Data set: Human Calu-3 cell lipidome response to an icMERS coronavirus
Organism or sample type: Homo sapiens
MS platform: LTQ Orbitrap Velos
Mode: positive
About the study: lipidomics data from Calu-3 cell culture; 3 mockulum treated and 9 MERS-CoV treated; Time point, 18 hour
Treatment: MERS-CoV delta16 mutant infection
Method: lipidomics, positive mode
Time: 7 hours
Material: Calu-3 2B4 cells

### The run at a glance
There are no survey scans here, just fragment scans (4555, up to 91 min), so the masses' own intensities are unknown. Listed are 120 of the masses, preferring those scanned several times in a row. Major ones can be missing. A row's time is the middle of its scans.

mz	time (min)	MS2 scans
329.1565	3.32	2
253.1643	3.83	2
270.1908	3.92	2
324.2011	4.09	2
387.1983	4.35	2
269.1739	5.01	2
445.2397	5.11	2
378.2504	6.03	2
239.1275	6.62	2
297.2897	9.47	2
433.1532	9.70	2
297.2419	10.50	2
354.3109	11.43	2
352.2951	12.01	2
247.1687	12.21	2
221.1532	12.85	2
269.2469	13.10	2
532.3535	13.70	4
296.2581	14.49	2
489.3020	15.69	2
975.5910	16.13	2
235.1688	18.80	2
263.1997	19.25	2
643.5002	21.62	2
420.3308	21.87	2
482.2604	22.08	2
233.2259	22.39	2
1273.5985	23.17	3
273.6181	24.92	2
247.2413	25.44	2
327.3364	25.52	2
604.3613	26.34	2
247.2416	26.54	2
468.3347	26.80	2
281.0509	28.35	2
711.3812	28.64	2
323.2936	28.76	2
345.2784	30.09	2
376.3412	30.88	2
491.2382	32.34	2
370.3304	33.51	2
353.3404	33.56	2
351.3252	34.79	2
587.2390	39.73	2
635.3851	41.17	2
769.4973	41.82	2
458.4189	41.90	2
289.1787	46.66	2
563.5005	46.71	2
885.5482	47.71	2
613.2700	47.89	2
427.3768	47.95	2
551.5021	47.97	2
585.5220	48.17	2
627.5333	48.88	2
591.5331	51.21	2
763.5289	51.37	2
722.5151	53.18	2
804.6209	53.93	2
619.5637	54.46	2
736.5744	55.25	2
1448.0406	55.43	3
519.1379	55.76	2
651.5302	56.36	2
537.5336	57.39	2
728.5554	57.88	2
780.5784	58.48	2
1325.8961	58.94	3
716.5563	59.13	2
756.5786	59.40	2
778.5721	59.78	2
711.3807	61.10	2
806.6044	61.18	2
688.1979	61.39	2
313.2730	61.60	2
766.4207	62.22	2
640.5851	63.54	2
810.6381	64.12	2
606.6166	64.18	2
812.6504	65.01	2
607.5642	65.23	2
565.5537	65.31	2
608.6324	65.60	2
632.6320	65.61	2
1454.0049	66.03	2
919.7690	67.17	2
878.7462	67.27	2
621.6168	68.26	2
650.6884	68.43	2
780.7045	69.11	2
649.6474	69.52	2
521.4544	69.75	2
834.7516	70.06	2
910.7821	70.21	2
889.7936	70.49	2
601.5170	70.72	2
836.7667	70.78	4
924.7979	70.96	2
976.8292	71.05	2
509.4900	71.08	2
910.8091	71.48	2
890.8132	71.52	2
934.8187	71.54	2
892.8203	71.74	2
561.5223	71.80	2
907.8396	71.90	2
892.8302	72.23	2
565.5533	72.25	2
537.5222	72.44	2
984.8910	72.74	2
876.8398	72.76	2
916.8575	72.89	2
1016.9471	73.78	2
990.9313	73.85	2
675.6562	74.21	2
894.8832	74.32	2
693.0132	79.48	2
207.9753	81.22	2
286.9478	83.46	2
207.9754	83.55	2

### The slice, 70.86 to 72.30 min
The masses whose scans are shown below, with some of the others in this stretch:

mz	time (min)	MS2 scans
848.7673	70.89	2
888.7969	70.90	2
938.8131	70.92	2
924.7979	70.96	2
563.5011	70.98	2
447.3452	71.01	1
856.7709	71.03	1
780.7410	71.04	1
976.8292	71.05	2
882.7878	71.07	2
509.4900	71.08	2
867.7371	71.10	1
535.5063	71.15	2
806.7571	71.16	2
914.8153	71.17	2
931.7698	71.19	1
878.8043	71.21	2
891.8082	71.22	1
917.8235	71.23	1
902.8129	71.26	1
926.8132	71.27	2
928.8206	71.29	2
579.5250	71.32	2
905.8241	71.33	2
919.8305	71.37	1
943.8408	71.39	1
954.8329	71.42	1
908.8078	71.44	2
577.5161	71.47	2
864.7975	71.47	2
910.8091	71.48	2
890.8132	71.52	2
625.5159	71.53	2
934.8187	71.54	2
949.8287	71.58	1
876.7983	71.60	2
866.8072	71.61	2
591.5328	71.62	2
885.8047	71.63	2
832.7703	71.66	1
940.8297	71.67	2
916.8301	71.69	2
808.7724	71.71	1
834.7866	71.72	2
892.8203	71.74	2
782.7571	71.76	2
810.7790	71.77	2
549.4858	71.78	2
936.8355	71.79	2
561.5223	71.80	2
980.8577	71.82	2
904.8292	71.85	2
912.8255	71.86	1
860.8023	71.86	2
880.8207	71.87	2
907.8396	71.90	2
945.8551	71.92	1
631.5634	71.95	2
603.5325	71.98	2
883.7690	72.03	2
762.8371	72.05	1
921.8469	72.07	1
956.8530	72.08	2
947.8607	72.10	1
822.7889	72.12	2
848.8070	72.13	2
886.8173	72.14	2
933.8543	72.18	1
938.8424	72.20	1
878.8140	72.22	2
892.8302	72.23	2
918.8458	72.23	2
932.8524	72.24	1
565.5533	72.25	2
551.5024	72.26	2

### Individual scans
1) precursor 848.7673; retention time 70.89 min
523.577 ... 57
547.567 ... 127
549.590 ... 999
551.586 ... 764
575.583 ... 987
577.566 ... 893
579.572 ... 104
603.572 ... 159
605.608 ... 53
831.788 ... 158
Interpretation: Ion formula probably C53H102NO6+.

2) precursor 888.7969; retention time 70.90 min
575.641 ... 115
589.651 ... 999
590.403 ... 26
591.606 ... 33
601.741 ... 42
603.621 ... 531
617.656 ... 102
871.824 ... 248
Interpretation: Ion formula C56H106NO6+; adduct and structure open. A better scan would help confirm this.

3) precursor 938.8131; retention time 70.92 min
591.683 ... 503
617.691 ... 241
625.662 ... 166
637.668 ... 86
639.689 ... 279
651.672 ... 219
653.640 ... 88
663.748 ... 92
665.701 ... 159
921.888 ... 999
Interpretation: Ion formula probably C60H108NO6+. A better scan would help confirm this.

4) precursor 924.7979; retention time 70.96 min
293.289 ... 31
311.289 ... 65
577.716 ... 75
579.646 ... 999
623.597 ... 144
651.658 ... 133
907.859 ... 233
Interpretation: Ion formula probably C59H106NO6+.
Peak formulas, by exact mass:
  579.646: C40H83O+
  623.597: C40H79O4+

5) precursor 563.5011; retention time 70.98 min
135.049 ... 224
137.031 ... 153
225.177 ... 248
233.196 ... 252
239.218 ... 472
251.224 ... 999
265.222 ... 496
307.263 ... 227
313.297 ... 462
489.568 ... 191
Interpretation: Ion formula C36H67O4+; adduct and structure open. A better scan would help confirm this.

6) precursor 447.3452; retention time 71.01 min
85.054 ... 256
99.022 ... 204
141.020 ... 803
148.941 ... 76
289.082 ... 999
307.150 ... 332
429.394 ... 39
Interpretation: Ion formula probably C28H47O4+. A better scan would help confirm this. Much of the strong signal is not assigned to this ion.

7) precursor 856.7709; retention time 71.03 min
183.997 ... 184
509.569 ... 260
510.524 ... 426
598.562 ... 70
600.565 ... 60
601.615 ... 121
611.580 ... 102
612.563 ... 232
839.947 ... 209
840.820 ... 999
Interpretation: Ion formula probably C55H102NO5+. A better scan would help confirm this.

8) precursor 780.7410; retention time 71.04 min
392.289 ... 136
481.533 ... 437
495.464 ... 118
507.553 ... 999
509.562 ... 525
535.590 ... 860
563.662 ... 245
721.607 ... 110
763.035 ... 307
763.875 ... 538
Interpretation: Ion formula probably C49H98NO5+.

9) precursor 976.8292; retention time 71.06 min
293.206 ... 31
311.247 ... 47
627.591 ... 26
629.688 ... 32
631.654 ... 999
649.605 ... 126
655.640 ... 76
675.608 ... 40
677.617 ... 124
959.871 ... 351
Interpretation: Ion formula C63H110NO6+; adduct and structure open. A better scan would help confirm this.

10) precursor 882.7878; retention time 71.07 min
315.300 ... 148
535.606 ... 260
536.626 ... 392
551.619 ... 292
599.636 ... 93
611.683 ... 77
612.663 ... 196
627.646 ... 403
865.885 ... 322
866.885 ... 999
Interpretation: Ion formula probably C57H104NO5+. A better scan would help confirm this.

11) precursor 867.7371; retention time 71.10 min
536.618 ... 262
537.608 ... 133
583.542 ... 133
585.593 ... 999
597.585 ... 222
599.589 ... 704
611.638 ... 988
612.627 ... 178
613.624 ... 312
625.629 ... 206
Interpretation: Ion formula probably C54H100NaO6+. A better scan would help confirm this.

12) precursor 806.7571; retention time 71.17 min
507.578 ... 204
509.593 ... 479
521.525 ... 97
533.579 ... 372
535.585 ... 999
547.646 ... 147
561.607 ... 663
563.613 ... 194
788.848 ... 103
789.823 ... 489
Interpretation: Ion formula probably C51H100NO5+. A better scan would help confirm this.

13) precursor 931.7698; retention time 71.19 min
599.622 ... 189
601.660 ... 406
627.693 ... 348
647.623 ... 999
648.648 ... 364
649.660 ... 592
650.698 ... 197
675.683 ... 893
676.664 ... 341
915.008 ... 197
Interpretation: Ion formula C59H104NaO6+; adduct and structure open. A better scan would help confirm this.

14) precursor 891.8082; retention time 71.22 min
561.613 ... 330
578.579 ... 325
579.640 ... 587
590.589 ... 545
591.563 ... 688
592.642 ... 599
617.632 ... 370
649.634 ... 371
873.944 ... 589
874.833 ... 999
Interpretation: Ion formula probably C55H107N2O6+. This ion alone may not settle the call.

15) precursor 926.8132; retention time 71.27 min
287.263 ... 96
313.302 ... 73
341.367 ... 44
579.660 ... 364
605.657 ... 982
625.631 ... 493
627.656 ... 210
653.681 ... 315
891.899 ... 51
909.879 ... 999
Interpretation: Ion formula C59H108NO6+; adduct and structure open. A better scan would help confirm this.

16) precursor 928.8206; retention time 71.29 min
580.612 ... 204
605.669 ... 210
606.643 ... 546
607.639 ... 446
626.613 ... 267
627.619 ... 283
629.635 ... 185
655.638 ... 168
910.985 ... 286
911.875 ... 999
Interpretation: Ion formula C59H108NO6+; adduct and structure open. The selected precursor is its M+2 isotope peak.

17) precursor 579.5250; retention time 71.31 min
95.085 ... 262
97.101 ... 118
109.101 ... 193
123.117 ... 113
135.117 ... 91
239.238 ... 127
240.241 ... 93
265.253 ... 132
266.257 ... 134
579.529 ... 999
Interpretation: By mass alone: 135.117 C10H15+, 123.117 C9H15+, 109.101 C8H13+, 97.101 C7H13+, 95.085 C7H11+. No formula scored well. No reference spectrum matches.

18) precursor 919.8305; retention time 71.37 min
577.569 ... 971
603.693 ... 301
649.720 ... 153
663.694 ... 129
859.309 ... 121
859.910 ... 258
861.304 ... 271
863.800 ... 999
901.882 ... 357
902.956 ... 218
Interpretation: Ion formula probably C57H109N2O6+. The selected precursor is its M+2 isotope peak.

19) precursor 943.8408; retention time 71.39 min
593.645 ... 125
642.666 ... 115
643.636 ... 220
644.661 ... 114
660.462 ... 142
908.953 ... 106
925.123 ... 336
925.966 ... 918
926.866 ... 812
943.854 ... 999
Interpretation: Ion formula probably C59H111N2O6+. This ion alone may not settle the call.

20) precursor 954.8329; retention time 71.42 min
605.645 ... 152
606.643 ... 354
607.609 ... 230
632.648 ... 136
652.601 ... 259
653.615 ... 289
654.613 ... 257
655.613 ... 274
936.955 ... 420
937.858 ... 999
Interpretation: Ion formula probably C61H110NO6+. The selected precursor is its M+2 isotope peak.

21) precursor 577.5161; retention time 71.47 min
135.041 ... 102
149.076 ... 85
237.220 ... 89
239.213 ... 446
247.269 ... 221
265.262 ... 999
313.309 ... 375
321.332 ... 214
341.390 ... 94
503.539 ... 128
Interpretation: Ion formula C37H69O4+; adduct and structure open. A better scan would help confirm this.

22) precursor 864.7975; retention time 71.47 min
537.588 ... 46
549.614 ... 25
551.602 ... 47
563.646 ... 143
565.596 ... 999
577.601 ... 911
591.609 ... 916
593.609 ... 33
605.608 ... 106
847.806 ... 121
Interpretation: Ion formula probably C54H106NO6+. A better scan would help confirm this.

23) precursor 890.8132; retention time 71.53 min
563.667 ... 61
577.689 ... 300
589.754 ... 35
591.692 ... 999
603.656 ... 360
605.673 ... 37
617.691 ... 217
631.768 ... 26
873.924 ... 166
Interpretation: Ion formula probably C56H108NO6+.

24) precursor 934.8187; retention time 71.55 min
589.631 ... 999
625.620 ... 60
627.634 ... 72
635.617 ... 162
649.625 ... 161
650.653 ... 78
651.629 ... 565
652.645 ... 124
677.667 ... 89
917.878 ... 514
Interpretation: Ion formula probably C61H108NO5+.
Peak formulas, by exact mass:
  589.631: C41H81O+
  651.629: C42H83O4+

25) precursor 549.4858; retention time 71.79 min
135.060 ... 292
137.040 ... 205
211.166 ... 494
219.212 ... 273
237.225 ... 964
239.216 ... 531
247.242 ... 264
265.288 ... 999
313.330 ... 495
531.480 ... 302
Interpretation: Ion formula probably C35H65O4+.

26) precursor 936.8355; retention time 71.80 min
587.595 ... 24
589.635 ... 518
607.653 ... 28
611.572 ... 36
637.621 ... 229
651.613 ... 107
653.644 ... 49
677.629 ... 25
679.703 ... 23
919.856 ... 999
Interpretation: Ion formula probably C61H110NO5+. A better scan would help confirm this.

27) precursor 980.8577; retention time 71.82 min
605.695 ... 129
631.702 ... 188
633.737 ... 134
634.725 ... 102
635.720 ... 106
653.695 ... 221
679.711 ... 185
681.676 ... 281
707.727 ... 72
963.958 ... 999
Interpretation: Ion formula probably C63H114NO6+. A better scan would help confirm this.

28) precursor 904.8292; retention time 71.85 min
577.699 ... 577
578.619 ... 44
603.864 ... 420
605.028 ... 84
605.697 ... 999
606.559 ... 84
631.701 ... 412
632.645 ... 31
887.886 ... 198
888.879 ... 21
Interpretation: Ion formula probably C57H110NO6+.
Peak formulas, by exact mass:
  605.697: C43H89+

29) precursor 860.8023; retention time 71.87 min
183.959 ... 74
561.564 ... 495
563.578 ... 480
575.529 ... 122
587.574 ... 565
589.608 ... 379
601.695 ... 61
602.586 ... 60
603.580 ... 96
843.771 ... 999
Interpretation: Ion formula probably C55H106NO5+.

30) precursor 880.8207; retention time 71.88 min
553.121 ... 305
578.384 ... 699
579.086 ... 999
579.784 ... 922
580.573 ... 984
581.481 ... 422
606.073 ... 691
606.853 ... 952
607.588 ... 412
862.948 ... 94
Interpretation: Ion formula probably C55H108NO6+. The selected precursor is its M+2 isotope peak.

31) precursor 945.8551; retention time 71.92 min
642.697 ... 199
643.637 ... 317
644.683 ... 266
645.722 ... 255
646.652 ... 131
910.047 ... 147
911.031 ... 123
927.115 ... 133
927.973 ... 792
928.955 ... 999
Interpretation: Ion formula probably C59H113N2O6+. This ion alone may not settle the call.

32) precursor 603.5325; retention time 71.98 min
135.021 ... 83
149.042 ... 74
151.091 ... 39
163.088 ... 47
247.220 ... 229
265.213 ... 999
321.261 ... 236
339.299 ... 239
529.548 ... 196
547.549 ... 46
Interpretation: Ion formula C39H71O4+; adduct and structure open. A better scan would help confirm this. Much of the strong signal is not assigned to this ion.

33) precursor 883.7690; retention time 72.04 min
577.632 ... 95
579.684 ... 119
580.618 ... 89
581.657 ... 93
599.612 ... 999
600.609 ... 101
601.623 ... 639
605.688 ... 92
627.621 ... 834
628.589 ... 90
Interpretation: Ion formula C55H104NaO6+; adduct and structure open. A better scan would help confirm this.

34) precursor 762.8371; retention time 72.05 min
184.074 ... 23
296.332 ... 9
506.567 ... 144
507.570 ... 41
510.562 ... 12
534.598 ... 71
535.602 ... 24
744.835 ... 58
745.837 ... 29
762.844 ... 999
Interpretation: Tentatively hexadecyl-hydroxy-dioctadecylazanium, CCCCCCCCCCCCCCCCCC[N+](O)(CCCCCCCCCCCCCCCC)CCCCCCCCCCCCCCCCCC or a related isomer (C52H108NO, [M]+).
Peak formulas, by exact mass:
  296.332: C20H42N+
  506.567: C35H72N+
  510.562: C34H72NO+
  534.598: C37H76N+
  744.835: C52H106N+
  762.844: precursor

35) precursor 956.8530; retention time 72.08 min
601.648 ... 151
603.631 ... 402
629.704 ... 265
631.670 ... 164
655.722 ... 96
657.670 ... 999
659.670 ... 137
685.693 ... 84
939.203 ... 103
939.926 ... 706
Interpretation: Ion formula probably C61H112NO6+. The selected precursor is its M+2 isotope peak.

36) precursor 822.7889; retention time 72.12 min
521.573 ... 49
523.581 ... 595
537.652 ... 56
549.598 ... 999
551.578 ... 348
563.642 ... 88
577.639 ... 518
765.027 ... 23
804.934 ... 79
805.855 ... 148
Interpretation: Ion formula probably C52H104NO5+.
Peak formulas, by exact mass:
  523.581: C36H75O+
  549.598: C38H77O+
  551.578: C37H75O2+

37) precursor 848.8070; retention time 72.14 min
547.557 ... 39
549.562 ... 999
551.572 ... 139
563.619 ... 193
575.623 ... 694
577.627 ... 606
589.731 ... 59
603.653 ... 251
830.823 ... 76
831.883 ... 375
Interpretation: Ion formula probably C54H106NO5+. A better scan would help confirm this.

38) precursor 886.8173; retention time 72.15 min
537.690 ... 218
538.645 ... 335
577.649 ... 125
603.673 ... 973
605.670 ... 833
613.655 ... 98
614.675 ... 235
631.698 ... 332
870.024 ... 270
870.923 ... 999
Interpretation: Ion formula probably C57H108NO5+. A better scan would help confirm this.

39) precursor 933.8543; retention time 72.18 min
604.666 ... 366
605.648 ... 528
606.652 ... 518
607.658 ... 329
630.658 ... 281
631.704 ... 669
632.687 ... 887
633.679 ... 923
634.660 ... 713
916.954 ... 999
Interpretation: Ion formula probably C58H113N2O6+. This ion alone may not settle the call.

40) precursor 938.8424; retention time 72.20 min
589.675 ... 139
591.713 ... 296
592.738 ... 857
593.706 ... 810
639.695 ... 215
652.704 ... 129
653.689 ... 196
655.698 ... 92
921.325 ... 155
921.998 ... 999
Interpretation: Ion formula probably C61H110NO5+. The selected precursor is its M+2 isotope peak.

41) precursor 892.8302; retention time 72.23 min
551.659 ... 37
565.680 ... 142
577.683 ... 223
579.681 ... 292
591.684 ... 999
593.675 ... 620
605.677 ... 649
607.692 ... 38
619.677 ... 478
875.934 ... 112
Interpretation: Ion formula probably C56H110NO6+. A better scan would help confirm this.

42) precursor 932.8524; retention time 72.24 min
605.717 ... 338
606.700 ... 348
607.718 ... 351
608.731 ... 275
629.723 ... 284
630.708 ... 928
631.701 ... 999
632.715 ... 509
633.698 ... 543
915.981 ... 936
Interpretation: Ion formula probably C59H112NO6+. The selected precursor is its M+2 isotope peak.

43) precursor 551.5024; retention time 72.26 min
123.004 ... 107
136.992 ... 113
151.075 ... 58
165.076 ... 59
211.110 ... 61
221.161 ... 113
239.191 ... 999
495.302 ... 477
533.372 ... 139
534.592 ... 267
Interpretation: Ion formula C35H67O4+; adduct and structure open. A better scan would help confirm this.

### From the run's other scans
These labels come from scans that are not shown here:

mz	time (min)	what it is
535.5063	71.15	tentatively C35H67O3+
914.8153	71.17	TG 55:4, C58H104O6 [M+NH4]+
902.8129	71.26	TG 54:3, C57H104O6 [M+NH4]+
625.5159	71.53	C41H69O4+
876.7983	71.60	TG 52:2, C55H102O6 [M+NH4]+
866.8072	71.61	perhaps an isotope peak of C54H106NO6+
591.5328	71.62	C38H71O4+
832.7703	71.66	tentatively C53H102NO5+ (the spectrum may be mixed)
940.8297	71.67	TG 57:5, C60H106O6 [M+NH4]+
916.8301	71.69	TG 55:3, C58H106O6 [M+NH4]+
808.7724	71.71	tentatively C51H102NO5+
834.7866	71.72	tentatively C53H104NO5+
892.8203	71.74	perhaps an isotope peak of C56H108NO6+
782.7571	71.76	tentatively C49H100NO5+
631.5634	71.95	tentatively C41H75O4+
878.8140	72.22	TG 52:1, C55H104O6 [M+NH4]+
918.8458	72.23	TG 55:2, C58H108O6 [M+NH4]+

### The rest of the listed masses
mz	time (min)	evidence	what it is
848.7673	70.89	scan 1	tentatively C53H102NO6+
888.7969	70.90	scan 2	probably C56H106NO6+
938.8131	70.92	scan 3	tentatively C60H108NO6+
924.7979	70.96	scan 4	tentatively C59H106NO6+
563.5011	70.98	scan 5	probably C36H67O4+
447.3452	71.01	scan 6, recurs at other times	tentatively C28H47O4+ (the spectrum may be mixed) (perhaps background, or a peak's tail)
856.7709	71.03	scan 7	tentatively C55H102NO5+
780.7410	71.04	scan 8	tentatively C49H98NO5+
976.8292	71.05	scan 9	probably C63H110NO6+
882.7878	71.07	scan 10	tentatively C57H104NO5+
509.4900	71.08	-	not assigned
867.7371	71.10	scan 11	tentatively C54H100NaO6+
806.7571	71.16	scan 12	tentatively C51H100NO5+
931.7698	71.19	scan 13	probably C59H104NaO6+
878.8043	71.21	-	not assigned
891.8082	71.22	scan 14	tentatively C55H107N2O6+
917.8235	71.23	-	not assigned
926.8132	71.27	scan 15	probably C59H108NO6+
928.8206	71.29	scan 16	perhaps an isotope peak of C59H108NO6+
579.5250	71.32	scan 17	not assigned
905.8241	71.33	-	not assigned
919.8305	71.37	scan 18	perhaps an isotope peak of C57H109N2O6+
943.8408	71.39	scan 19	tentatively C59H111N2O6+
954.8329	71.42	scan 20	perhaps an isotope peak of C61H110NO6+
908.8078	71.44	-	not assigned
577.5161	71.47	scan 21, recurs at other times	probably C37H69O4+ (perhaps background, or a peak's tail)
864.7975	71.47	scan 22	tentatively C54H106NO6+
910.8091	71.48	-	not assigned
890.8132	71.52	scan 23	tentatively C56H108NO6+
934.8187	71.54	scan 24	tentatively C61H108NO5+
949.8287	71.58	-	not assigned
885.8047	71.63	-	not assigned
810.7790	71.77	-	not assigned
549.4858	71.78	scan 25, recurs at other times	tentatively C35H65O4+ (perhaps background, or a peak's tail)
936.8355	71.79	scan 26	tentatively C61H110NO5+
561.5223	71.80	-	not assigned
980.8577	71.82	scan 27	tentatively C63H114NO6+
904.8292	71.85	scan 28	tentatively C57H110NO6+
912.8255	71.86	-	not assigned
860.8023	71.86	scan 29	tentatively C55H106NO5+
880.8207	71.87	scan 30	perhaps an isotope peak of C55H108NO6+
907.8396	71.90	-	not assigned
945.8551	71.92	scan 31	tentatively C59H113N2O6+
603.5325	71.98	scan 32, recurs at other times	probably C39H71O4+ (the spectrum may be mixed) (perhaps background, or a peak's tail)
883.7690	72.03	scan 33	probably C55H104NaO6+
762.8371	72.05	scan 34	tentatively hexadecyl-hydroxy-dioctadecylazanium or an isomer, C52H108NO [M]+, usually a lab contaminant
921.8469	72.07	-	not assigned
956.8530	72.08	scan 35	perhaps an isotope peak of C61H112NO6+
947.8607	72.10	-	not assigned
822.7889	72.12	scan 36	tentatively C52H104NO5+
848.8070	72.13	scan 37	tentatively C54H106NO5+
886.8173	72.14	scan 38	tentatively C57H108NO5+
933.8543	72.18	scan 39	tentatively C58H113N2O6+
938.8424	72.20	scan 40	perhaps an isotope peak of C61H110NO5+
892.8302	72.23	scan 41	tentatively C56H110NO6+
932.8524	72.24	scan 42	perhaps an isotope peak of C59H112NO6+
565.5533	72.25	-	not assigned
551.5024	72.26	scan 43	probably C35H67O4+